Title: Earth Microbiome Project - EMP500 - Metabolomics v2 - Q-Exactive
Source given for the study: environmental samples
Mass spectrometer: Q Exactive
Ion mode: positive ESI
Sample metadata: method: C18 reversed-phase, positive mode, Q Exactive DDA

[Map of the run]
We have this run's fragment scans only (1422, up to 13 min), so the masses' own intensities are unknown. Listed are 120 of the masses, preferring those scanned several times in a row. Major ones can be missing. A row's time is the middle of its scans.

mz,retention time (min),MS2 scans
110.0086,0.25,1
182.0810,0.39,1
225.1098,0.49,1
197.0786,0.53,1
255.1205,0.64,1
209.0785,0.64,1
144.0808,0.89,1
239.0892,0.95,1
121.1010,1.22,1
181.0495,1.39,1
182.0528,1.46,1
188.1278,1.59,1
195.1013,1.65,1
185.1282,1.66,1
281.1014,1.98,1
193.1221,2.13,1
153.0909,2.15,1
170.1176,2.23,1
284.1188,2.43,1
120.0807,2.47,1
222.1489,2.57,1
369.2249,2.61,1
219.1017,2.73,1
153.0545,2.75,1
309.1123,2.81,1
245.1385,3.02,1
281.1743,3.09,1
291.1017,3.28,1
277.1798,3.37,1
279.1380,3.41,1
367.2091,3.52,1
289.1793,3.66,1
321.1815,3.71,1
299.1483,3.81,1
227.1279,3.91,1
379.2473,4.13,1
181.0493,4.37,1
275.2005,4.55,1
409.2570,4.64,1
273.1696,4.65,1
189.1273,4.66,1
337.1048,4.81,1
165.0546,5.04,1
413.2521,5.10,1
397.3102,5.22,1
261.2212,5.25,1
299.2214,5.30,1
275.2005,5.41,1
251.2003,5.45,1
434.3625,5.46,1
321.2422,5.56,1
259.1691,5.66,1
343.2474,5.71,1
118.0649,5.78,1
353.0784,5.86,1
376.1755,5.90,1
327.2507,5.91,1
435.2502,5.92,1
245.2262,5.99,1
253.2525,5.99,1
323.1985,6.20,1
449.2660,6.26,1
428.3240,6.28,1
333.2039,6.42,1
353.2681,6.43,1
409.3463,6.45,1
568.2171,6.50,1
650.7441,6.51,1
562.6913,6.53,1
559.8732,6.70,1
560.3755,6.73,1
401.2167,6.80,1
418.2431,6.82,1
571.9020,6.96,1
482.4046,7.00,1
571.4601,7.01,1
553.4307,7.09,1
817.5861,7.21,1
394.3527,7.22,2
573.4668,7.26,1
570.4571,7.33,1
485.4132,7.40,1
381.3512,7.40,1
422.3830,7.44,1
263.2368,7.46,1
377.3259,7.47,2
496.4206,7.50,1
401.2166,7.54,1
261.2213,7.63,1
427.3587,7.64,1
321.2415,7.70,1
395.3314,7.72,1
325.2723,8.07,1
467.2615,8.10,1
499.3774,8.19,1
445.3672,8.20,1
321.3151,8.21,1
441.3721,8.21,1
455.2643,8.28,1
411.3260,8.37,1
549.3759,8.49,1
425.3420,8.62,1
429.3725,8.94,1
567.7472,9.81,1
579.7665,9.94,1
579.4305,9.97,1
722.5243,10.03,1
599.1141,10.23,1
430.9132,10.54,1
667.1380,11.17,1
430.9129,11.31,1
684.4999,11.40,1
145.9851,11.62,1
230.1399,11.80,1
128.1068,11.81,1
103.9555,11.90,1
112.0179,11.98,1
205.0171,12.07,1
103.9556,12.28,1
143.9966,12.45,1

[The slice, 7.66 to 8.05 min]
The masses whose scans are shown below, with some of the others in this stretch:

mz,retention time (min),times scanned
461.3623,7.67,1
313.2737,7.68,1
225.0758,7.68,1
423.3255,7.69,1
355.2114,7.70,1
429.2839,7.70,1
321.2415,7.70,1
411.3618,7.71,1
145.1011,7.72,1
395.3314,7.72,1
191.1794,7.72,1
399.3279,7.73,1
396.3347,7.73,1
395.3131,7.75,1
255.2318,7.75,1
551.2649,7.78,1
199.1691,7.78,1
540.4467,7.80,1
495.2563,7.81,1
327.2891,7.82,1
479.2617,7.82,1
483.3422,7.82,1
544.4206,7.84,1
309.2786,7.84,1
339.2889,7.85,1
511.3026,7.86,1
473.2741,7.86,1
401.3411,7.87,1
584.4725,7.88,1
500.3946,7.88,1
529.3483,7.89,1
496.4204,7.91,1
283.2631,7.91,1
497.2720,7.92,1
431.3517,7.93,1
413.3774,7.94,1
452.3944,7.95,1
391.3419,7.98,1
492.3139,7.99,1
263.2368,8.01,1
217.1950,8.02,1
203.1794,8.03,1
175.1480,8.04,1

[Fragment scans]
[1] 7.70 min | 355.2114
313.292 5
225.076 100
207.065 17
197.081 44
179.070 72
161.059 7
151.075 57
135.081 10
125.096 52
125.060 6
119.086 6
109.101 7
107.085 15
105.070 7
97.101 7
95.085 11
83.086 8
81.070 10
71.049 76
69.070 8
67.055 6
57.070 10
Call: C19H31O6+; most likely C19H30O6 as [M+H]+. No structure assigned.
Peaks:
  m/z 57.070 C4H9+
  m/z 67.055 C5H7+
  m/z 69.070 C5H9+
  m/z 71.049 C4H7O+
  m/z 81.070 C6H9+
  m/z 83.086 C6H11+
  m/z 95.085 C7H11+
  m/z 97.101 C7H13+
  m/z 105.070 C8H9+
  m/z 107.085 C8H11+
  m/z 109.101 C8H13+
  m/z 119.086 C9H11+
  m/z 125.060 C7H9O2+
  m/z 125.096 C8H13O+
  m/z 135.081 C9H11O+
  m/z 151.075 C9H11O2+
  m/z 161.059 C10H9O2+
  m/z 179.070 C10H11O3+
  m/z 197.081 C10H13O4+
  m/z 225.076 C11H13O5+

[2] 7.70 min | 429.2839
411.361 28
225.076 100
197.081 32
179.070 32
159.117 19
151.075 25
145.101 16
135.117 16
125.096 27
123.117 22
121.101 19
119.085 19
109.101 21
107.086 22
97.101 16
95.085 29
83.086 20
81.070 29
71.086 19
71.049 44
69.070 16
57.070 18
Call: C23H41O7+; most likely C23H40O7 as [M+H]+. No structure assigned. This scan alone may not settle the call.
Peaks:
  m/z 57.070 C4H9+
  m/z 69.070 C5H9+
  m/z 71.049 C4H7O+
  m/z 71.086 C5H11+
  m/z 81.070 C6H9+
  m/z 83.086 C6H11+
  m/z 95.085 C7H11+
  m/z 97.101 C7H13+
  m/z 107.086 C8H11+
  m/z 109.101 C8H13+
  m/z 119.085 C9H11+
  m/z 123.117 C9H15+
  m/z 125.096 C8H13O+
  m/z 135.117 C10H15+
  m/z 145.101 C11H13+
  m/z 151.075 C9H11O2+
  m/z 159.117 C12H15+
  m/z 179.070 C10H11O3+
  m/z 197.081 C10H13O4+
  m/z 225.076 C11H13O5+

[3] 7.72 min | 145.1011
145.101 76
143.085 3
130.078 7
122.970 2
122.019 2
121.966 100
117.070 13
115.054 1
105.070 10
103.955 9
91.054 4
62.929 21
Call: Ion formula C11H13+; adduct and structure open. This scan alone may not settle the call. Some main peaks are unassigned, so the spectrum may be mixed.

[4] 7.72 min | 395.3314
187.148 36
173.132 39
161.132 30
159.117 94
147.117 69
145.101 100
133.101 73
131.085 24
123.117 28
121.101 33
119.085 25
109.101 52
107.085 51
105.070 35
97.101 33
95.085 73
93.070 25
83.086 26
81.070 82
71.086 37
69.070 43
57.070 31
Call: Ion formula C28H43O+; adduct and structure open. Class: Steroids and steroid derivatives. This scan alone may not settle the call.
Peaks:
  m/z 57.070 C4H9+
  m/z 69.070 C5H9+
  m/z 71.086 C5H11+
  m/z 81.070 C6H9+
  m/z 83.086 C6H11+
  m/z 93.070 C7H9+
  m/z 95.085 C7H11+
  m/z 97.101 C7H13+
  m/z 105.070 C8H9+
  m/z 107.085 C8H11+
  m/z 109.101 C8H13+
  m/z 119.085 C9H11+
  m/z 123.117 C9H15+
  m/z 131.085 C10H11+
  m/z 133.101 C10H13+
  m/z 145.101 C11H13+
  m/z 147.117 C11H15+
  m/z 159.117 C12H15+
  m/z 161.132 C12H17+
  m/z 173.132 C13H17+
  m/z 187.148 C14H19+

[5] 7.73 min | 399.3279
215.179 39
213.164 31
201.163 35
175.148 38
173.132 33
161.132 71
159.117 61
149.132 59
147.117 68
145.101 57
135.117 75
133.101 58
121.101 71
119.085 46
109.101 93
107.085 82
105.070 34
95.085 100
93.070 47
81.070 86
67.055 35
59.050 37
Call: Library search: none. Candidate ion formulas, none certain: C24H47O2S+, score 0.12. Low-mass fragments fit 173.132 C13H17+, 161.132 C12H17+, 159.117 C12H15+, 149.132 C11H17+, 147.117 C11H15+, 145.101 C11H13+, 135.117 C10H15+, 133.101 C10H13+, 119.085 C9H11+, 109.101 C8H13+, 107.085 C8H11+, 105.070 C8H9+, 95.085 C7H11+, 93.070 C7H9+, 81.070 C6H9+, 67.055 C5H7+, 59.050 C3H7O+.

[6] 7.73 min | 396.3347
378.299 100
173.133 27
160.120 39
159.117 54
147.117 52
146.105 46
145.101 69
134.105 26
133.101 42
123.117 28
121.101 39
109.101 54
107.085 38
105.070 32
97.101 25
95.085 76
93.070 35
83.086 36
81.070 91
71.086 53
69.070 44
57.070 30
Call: Tentative composition C28H43O+. The selected precursor is its M+1 isotope peak.

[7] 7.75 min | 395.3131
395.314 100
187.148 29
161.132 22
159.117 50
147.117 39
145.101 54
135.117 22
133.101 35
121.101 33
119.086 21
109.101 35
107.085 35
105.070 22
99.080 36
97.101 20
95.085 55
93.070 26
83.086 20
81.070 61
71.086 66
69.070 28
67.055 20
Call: Tentative composition C24H43O4+.
Peaks:
  m/z 67.055 C5H7+
  m/z 69.070 C5H9+
  m/z 71.086 C5H11+
  m/z 81.070 C6H9+
  m/z 83.086 C6H11+
  m/z 93.070 C7H9+
  m/z 95.085 C7H11+
  m/z 97.101 C7H13+
  m/z 99.080 C6H11O+
  m/z 105.070 C8H9+
  m/z 107.085 C8H11+
  m/z 109.101 C8H13+
  m/z 119.086 C9H11+
  m/z 133.101 C10H13+
  m/z 135.117 C10H15+
  m/z 145.101 C11H13+
  m/z 147.117 C11H15+
  m/z 159.117 C12H15+
  m/z 161.132 C12H17+
  m/z 187.148 C14H19+
  m/z 395.314 C24H43O4+ (precursor)

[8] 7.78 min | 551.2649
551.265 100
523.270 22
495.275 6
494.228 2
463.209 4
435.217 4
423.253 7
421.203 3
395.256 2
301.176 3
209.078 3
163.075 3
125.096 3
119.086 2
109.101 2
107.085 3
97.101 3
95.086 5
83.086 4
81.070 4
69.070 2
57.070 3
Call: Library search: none. No confident formula. Precursor loses CO to 523.270. Low-mass fragments fit 125.096 C8H13O+, 109.101 C8H13+, 107.085 C8H11+, 97.101 C7H13+, 95.086 C7H11+, 83.086 C6H11+, 81.070 C6H9+, 69.070 C5H9+, 57.070 C4H9+.

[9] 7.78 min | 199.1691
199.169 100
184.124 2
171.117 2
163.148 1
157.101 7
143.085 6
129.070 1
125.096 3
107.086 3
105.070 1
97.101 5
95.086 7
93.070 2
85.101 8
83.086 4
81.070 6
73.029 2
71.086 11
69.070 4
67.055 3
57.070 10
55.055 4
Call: C12H23O2+; most likely C12H22O2 as [M+H]+. No structure assigned.
Peaks:
  m/z 55.055 C4H7+
  m/z 57.070 C4H9+
  m/z 67.055 C5H7+
  m/z 69.070 C5H9+
  m/z 71.086 C5H11+
  m/z 73.029 C3H5O2+
  m/z 81.070 C6H9+
  m/z 83.086 C6H11+
  m/z 85.101 C6H13+
  m/z 93.070 C7H9+
  m/z 95.086 C7H11+
  m/z 97.101 C7H13+
  m/z 105.070 C8H9+
  m/z 107.086 C8H11+
  m/z 125.096 C8H13O+ (C4H10O lost)
  m/z 163.148 C12H19+ (2 H2O lost)
  m/z 199.169 C12H23O2+ (precursor)

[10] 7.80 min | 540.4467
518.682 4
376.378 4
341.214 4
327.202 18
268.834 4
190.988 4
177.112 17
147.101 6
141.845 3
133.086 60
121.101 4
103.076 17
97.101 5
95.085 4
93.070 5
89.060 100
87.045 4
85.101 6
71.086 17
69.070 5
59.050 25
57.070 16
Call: [M+NH4]+ of C28H58O8; a weak lead is CCCCCCCCCCCCCCOCCOCCOCCOCCOCCOCCOCCO or something close to it. Class: Organooxygen compounds.
Peaks:
  m/z 57.070 C4H9+
  m/z 59.050 C3H7O+
  m/z 69.070 C5H9+
  m/z 71.086 C5H11+
  m/z 85.101 C6H13+
  m/z 93.070 C7H9+
  m/z 97.101 C7H13+
  m/z 103.076 C5H11O2+
  m/z 147.101 C7H15O3+
  m/z 327.202 C14H31O8+

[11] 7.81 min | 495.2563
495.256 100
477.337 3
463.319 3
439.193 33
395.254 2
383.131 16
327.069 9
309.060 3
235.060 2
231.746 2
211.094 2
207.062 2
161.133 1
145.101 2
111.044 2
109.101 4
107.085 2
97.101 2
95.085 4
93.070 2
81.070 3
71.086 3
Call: C24H40NaO9+; most likely C24H40O9 as [M+Na]+. No structure assigned. This ion alone may not settle the call.
Peaks:
  m/z 71.086 C5H11+
  m/z 81.070 C6H9+
  m/z 93.070 C7H9+
  m/z 95.085 C7H11+
  m/z 97.101 C7H13+
  m/z 107.085 C8H11+
  m/z 109.101 C8H13+
  m/z 111.044 C6H7O2+
  m/z 145.101 C11H13+
  m/z 161.133 C12H17+
  m/z 207.062 C9H12NaO4+
  m/z 211.094 C9H16NaO4+
  m/z 235.060 C12H11O5+
  m/z 327.069 C12H16NaO9+
  m/z 383.131 C16H24NaO9+
  m/z 439.193 C20H32NaO9+ (C4H8 lost)
  m/z 495.256 C24H40NaO9+ (precursor)

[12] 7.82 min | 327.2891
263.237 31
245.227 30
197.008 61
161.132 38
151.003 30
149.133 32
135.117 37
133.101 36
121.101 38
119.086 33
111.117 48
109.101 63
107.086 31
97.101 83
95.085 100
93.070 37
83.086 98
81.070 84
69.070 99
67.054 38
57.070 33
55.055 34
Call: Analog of FA 18:1; mass difference +44.0262, +C2H4O. Likely C20H38O3, observed as [M+H]+. The scaffold is a hypothesis.
Peaks:
  m/z 55.055 C4H7+
  m/z 57.070 C4H9+
  m/z 67.054 C5H7+
  m/z 69.070 C5H9+
  m/z 81.070 C6H9+
  m/z 83.086 C6H11+
  m/z 93.070 C7H9+
  m/z 95.085 C7H11+
  m/z 97.101 C7H13+
  m/z 107.086 C8H11+
  m/z 109.101 C8H13+
  m/z 111.117 C8H15+
  m/z 119.086 C9H11+
  m/z 133.101 C10H13+
  m/z 135.117 C10H15+
  m/z 149.133 C11H17+
  m/z 263.237 C18H31O+

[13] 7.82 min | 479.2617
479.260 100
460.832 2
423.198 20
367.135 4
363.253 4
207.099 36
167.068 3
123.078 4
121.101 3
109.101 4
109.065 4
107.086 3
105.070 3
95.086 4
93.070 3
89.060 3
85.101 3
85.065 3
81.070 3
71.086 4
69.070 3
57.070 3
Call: Tentative composition C24H40NaO8+.
Peaks:
  m/z 57.070 C4H9+
  m/z 69.070 C5H9+
  m/z 71.086 C5H11+
  m/z 81.070 C6H9+
  m/z 85.065 C5H9O+
  m/z 85.101 C6H13+
  m/z 89.060 C4H9O2+
  m/z 93.070 C7H9+
  m/z 95.086 C7H11+
  m/z 105.070 C8H9+
  m/z 107.086 C8H11+
  m/z 109.065 C7H9O+
  m/z 109.101 C8H13+
  m/z 123.078 C6H12NaO+
  m/z 167.068 C7H12NaO3+
  m/z 207.099 C10H16NaO3+
  m/z 363.253 C22H35O4+
  m/z 423.198 C20H32NaO8+ (C4H8 lost)
  m/z 479.260 C24H40NaO8+ (precursor)
Ranked candidates for C24H40O8 [M+Na]+:
  CC(C)COC(=O)C1C(C(=O)OCC(C)C)C(C(=O)OCC(C)C)C1C(=O)OCC(C)C: 23%
  other: 77%

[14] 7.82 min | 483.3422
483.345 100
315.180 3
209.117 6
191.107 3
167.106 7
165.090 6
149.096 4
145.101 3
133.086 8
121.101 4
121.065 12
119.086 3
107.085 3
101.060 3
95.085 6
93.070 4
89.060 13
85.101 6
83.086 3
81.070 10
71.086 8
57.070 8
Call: Tentative composition C29H48NaO4+. This ion alone may not settle the call.
Peaks:
  m/z 57.070 C4H9+
  m/z 71.086 C5H11+
  m/z 81.070 C6H9+
  m/z 83.086 C6H11+
  m/z 85.101 C6H13+
  m/z 93.070 C7H9+
  m/z 95.085 C7H11+
  m/z 101.060 C5H9O2+
  m/z 107.085 C8H11+
  m/z 119.086 C9H11+
  m/z 121.065 C8H9O+
  m/z 145.101 C11H13+
  m/z 149.096 C10H13O+
  m/z 165.090 C10H13O2+
  m/z 167.106 C10H15O2+
  m/z 191.107 C12H15O2+
  m/z 209.117 C12H17O3+
  m/z 483.345 C29H48NaO4+ (precursor)

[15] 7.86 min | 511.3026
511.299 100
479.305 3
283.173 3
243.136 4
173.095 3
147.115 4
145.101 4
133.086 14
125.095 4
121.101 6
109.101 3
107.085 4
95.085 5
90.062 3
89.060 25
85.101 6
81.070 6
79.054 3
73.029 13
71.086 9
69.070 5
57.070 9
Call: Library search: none. No confident formula. Low-mass fragments fit 145.101 C11H13+, 133.086 C6H13O3+, 109.101 C8H13+, 107.085 C8H11+, 95.085 C7H11+, 89.060 C4H9O2+, 85.101 C6H13+, 81.070 C6H9+, 79.054 C6H7+, 73.029 C3H5O2+, 71.086 C5H11+, 69.070 C5H9+, 57.070 C4H9+. Often a marker: 133.086 (polyethylene glycol unit), 89.060 (polyethylene glycol unit); isomers are possible.

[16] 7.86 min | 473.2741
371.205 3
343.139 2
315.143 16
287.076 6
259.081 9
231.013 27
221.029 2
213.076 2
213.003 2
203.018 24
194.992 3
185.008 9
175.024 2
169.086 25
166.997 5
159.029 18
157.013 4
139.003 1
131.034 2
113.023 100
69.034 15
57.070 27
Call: Comes out with scan 11, and together they fit one molecule, C24H40O9, as [M+Na]+ there and [M+H]+ here. That would make the ion C24H41O9+.
Peaks:
  m/z 57.070 C4H9+
  m/z 69.034 C4H5O+
  m/z 113.023 C5H5O3+
  m/z 159.029 C6H7O5+
  m/z 169.086 C9H13O3+
  m/z 185.008 C7H5O6+
  m/z 203.018 C7H7O7+
  m/z 231.013 C8H7O8+
  m/z 259.081 C11H15O7+
  m/z 287.076 C12H15O8+
  m/z 315.143 C15H23O7+
Ranked candidates for C24H40O9 [M+H]+:
  tetrabutyl oxolane-2,3,4,5-tetracarboxylate, CCCCOC(=O)C1OC(C(=O)OCCCC)C(C(=O)OCCCC)C1C(=O)OCCCC: 15%
  tetrakis(2-methylpropyl) oxolane-2,3,4,5-tetracarboxylate, CC(C)COC(=O)C1OC(C(=O)OCC(C)C)C(C(=O)OCC(C)C)C1C(=O)OCC(C)C: 13%
  other: 72%

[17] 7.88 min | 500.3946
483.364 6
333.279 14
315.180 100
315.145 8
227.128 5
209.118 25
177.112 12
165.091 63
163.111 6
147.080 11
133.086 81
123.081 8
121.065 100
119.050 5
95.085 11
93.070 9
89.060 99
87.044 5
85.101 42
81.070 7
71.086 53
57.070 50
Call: [M+NH4]+ of C28H50O6; a weak lead is CCCCCCCCCCCCc1ccc(OCCOCCOCCOCCOCCO)cc1 or something close to it.
Peaks:
  m/z 57.070 C4H9+
  m/z 71.086 C5H11+
  m/z 81.070 C6H9+
  m/z 85.101 C6H13+
  m/z 87.044 C4H7O2+
  m/z 93.070 C7H9+
  m/z 95.085 C7H11+
  m/z 119.050 C8H7O+
  m/z 121.065 C8H9O+
  m/z 123.081 C8H11O+
  m/z 147.080 C10H11O+
  m/z 163.111 C11H15O+
  m/z 165.091 C10H13O2+
  m/z 209.118 C12H17O3+
  m/z 227.128 C12H19O4+
  m/z 315.180 C16H27O6+
Ranked candidates for C28H50O6 [M+NH4]+:
  CCCCCCCCCCCCc1ccc(OCCOCCOCCOCCOCCO)cc1: 17%
  CCCCCCCCCC(C)(C)c1ccc(OCCOCCOCCOCCOCCO)cc1 (in silico): 5%
  other: 78%

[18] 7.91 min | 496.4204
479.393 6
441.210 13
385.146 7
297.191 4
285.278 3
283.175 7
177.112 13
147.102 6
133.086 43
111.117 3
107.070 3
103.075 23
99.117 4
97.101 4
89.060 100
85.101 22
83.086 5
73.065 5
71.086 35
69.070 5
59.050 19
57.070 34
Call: [M+NH4]+ of C26H54O7; a weak lead is 3,6,9,12,15,18-Hexaoxadotriacontan-1-ol, CCCCCCCCCCCCCCOCCOCCOCCOCCOCCOCCO or something close to it. Class: Organooxygen compounds.
Peaks:
  m/z 57.070 C4H9+
  m/z 59.050 C3H7O+
  m/z 69.070 C5H9+
  m/z 71.086 C5H11+
  m/z 73.065 C4H9O+
  m/z 83.086 C6H11+
  m/z 85.101 C6H13+
  m/z 97.101 C7H13+
  m/z 99.117 C7H15+
  m/z 103.075 C5H11O2+
  m/z 147.102 C7H15O3+
  m/z 283.175 C12H27O7+
  m/z 479.393 C26H55O7+ (NH3 lost)

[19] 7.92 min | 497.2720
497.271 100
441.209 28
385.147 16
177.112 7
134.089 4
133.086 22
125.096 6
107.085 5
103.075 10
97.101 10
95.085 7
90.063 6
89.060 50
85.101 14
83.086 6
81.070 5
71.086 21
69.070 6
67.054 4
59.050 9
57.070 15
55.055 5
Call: C24H42NaO9+; most likely C24H42O9 as [M+Na]+. No structure assigned. This scan alone may not settle the call.
Peaks:
  m/z 55.055 C4H7+
  m/z 57.070 C4H9+
  m/z 59.050 C3H7O+
  m/z 67.054 C5H7+
  m/z 69.070 C5H9+
  m/z 71.086 C5H11+
  m/z 81.070 C6H9+
  m/z 83.086 C6H11+
  m/z 85.101 C6H13+
  m/z 89.060 C4H9O2+
  m/z 95.085 C7H11+
  m/z 97.101 C7H13+
  m/z 103.075 C5H11O2+
  m/z 107.085 C8H11+
  m/z 125.096 C8H13O+
  m/z 133.086 C6H13O3+
  m/z 177.112 C8H17O4+
  m/z 385.147 C16H26NaO9+
  m/z 441.209 C20H34NaO9+ (C4H8 lost)
  m/z 497.271 C24H42NaO9+ (precursor)

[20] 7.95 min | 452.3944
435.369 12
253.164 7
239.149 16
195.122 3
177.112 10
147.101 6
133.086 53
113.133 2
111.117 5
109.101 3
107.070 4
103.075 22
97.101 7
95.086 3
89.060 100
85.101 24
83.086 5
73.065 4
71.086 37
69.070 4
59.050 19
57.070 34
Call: [M+NH4]+ of C24H50O6; a weak lead is CCCCCCCCCCCCCCOCCOCCOCCOCCOCCO or something close to it. Class: Organooxygen compounds.
Peaks:
  m/z 57.070 C4H9+
  m/z 59.050 C3H7O+
  m/z 71.086 C5H11+
  m/z 83.086 C6H11+
  m/z 85.101 C6H13+
  m/z 97.101 C7H13+
  m/z 103.075 C5H11O2+
  m/z 111.117 C8H15+
  m/z 147.101 C7H15O3+
  m/z 239.149 C10H23O6+
  m/z 253.164 C11H25O6+
  m/z 435.369 C24H51O6+ (NH3 lost)

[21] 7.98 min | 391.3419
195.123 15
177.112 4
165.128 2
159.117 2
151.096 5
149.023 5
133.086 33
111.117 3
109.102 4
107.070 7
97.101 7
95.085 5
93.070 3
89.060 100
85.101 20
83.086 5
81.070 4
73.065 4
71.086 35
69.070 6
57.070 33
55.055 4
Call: [M+H]+ of C22H46O5; a weak lead is 2-[2-[2-(2-tetradecoxyethoxy)ethoxy]ethoxy]ethanol, CCCCCCCCCCCCCCOCCOCCOCCOCCO or something close to it. Class: Organooxygen compounds.
Peaks:
  m/z 57.070 C4H9+
  m/z 69.070 C5H9+
  m/z 71.086 C5H11+
  m/z 73.065 C4H9O+
  m/z 81.070 C6H9+
  m/z 83.086 C6H11+
  m/z 85.101 C6H13+
  m/z 95.085 C7H11+
  m/z 97.101 C7H13+
  m/z 107.070 C4H11O3+
  m/z 151.096 C6H15O4+
  m/z 195.123 C8H19O5+

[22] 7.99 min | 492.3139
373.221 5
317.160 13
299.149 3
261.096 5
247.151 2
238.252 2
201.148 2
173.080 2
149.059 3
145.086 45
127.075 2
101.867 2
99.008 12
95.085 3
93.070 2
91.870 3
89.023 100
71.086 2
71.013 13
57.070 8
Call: C24H46NO9+; most likely C24H42O9 as [M+NH4]+. No structure assigned.
Peaks:
  m/z 57.070 C4H9+
  m/z 71.013 C3H3O2+
  m/z 89.023 C3H5O3+
  m/z 99.008 C4H3O3+
  m/z 145.086 C7H13O3+
  m/z 261.096 C11H17O7+
  m/z 317.160 C15H25O7+
  m/z 373.221 C19H33O7+

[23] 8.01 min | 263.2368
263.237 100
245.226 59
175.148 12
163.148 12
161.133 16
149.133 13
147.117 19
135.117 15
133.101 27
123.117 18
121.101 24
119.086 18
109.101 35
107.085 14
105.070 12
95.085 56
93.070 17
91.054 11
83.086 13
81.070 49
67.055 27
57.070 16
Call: Ion formula C18H31O+; adduct and structure open. Class: Fatty Acyls.
Peaks:
  m/z 57.070 C4H9+
  m/z 67.055 C5H7+
  m/z 81.070 C6H9+
  m/z 83.086 C6H11+
  m/z 91.054 C7H7+
  m/z 93.070 C7H9+
  m/z 95.085 C7H11+
  m/z 105.070 C8H9+
  m/z 107.085 C8H11+
  m/z 109.101 C8H13+
  m/z 119.086 C9H11+
  m/z 123.117 C9H15+
  m/z 133.101 C10H13+
  m/z 135.117 C10H15+
  m/z 147.117 C11H15+
  m/z 149.133 C11H17+
  m/z 161.133 C12H17+
  m/z 163.148 C12H19+
  m/z 175.148 C13H19+ (C5H12O lost)
  m/z 245.226 C18H29+ (H2O lost)
  m/z 263.237 C18H31O+ (precursor)

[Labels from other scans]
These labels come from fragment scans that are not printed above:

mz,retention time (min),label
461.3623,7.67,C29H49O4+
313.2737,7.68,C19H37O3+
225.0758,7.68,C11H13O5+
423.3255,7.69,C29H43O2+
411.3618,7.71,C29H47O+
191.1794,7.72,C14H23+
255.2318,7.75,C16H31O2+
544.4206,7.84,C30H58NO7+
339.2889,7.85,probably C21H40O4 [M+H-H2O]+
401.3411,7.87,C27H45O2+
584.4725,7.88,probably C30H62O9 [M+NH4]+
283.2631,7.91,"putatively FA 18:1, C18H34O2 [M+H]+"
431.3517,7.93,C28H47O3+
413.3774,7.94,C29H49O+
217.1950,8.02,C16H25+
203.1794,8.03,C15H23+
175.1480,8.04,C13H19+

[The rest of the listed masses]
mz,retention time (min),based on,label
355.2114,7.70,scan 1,probably C19H30O6 [M+H]+
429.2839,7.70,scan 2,probably C23H40O7 [M+H]+
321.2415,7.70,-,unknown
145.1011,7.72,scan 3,probably C11H13+ (the spectrum may be mixed)
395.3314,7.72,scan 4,probably C28H43O+
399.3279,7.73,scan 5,unknown
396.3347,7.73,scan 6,perhaps an isotope peak of C28H43O+
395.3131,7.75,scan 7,tentatively C24H43O4+
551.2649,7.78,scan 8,unknown
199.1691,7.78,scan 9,probably C12H22O2 [M+H]+
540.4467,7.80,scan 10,"tentatively CCCCCCCCCCCCCCOCCOCCOCCOCCOCCOCCOCCO or an isomer, C28H58O8 [M+NH4]+, usually a lab contaminant"
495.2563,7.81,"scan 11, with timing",probably [M+Na]+ of the molecule that gives 473.2741 (C24H40O9)
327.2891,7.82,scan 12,probably C20H38O3 [M+H]+
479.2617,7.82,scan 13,tentatively C24H40NaO8+
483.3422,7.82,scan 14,tentatively C29H48NaO4+
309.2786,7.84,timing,probably [M+H-H2O]+ of the molecule that gives 327.2891 (C20H38O3)
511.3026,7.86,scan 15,unknown
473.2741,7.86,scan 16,probably C24H40O9 [M+H]+
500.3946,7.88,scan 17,"tentatively CCCCCCCCCCCCc1ccc(OCCOCCOCCOCCOCCO)cc1 or an isomer, C28H50O6 [M+NH4]+, usually a lab contaminant"
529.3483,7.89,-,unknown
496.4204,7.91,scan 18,"tentatively 3,6,9,12,15,18-Hexaoxadotriacontan-1-ol or an isomer, C26H54O7 [M+NH4]+, usually a lab contaminant"
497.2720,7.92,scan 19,probably C24H42O9 [M+Na]+
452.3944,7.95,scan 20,"tentatively CCCCCCCCCCCCCCOCCOCCOCCOCCOCCO or an isomer, C24H50O6 [M+NH4]+, usually a lab contaminant"
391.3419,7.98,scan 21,"tentatively 2-[2-[2-(2-tetradecoxyethoxy)ethoxy]ethoxy]ethanol or an isomer, C22H46O5 [M+H]+, usually a lab contaminant"
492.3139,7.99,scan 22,probably C24H42O9 [M+NH4]+
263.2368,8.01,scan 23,C18H31O+

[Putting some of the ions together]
- At 7.82 min, 2 masses probably come from one molecule, C20H38O3: 327.2891 [M+H]+ and 309.2786 [M+H-H2O]+.
- At 7.86 min, 2 masses probably come from one molecule, C24H40O9: 473.2741 [M+H]+ and 495.2563 [M+Na]+.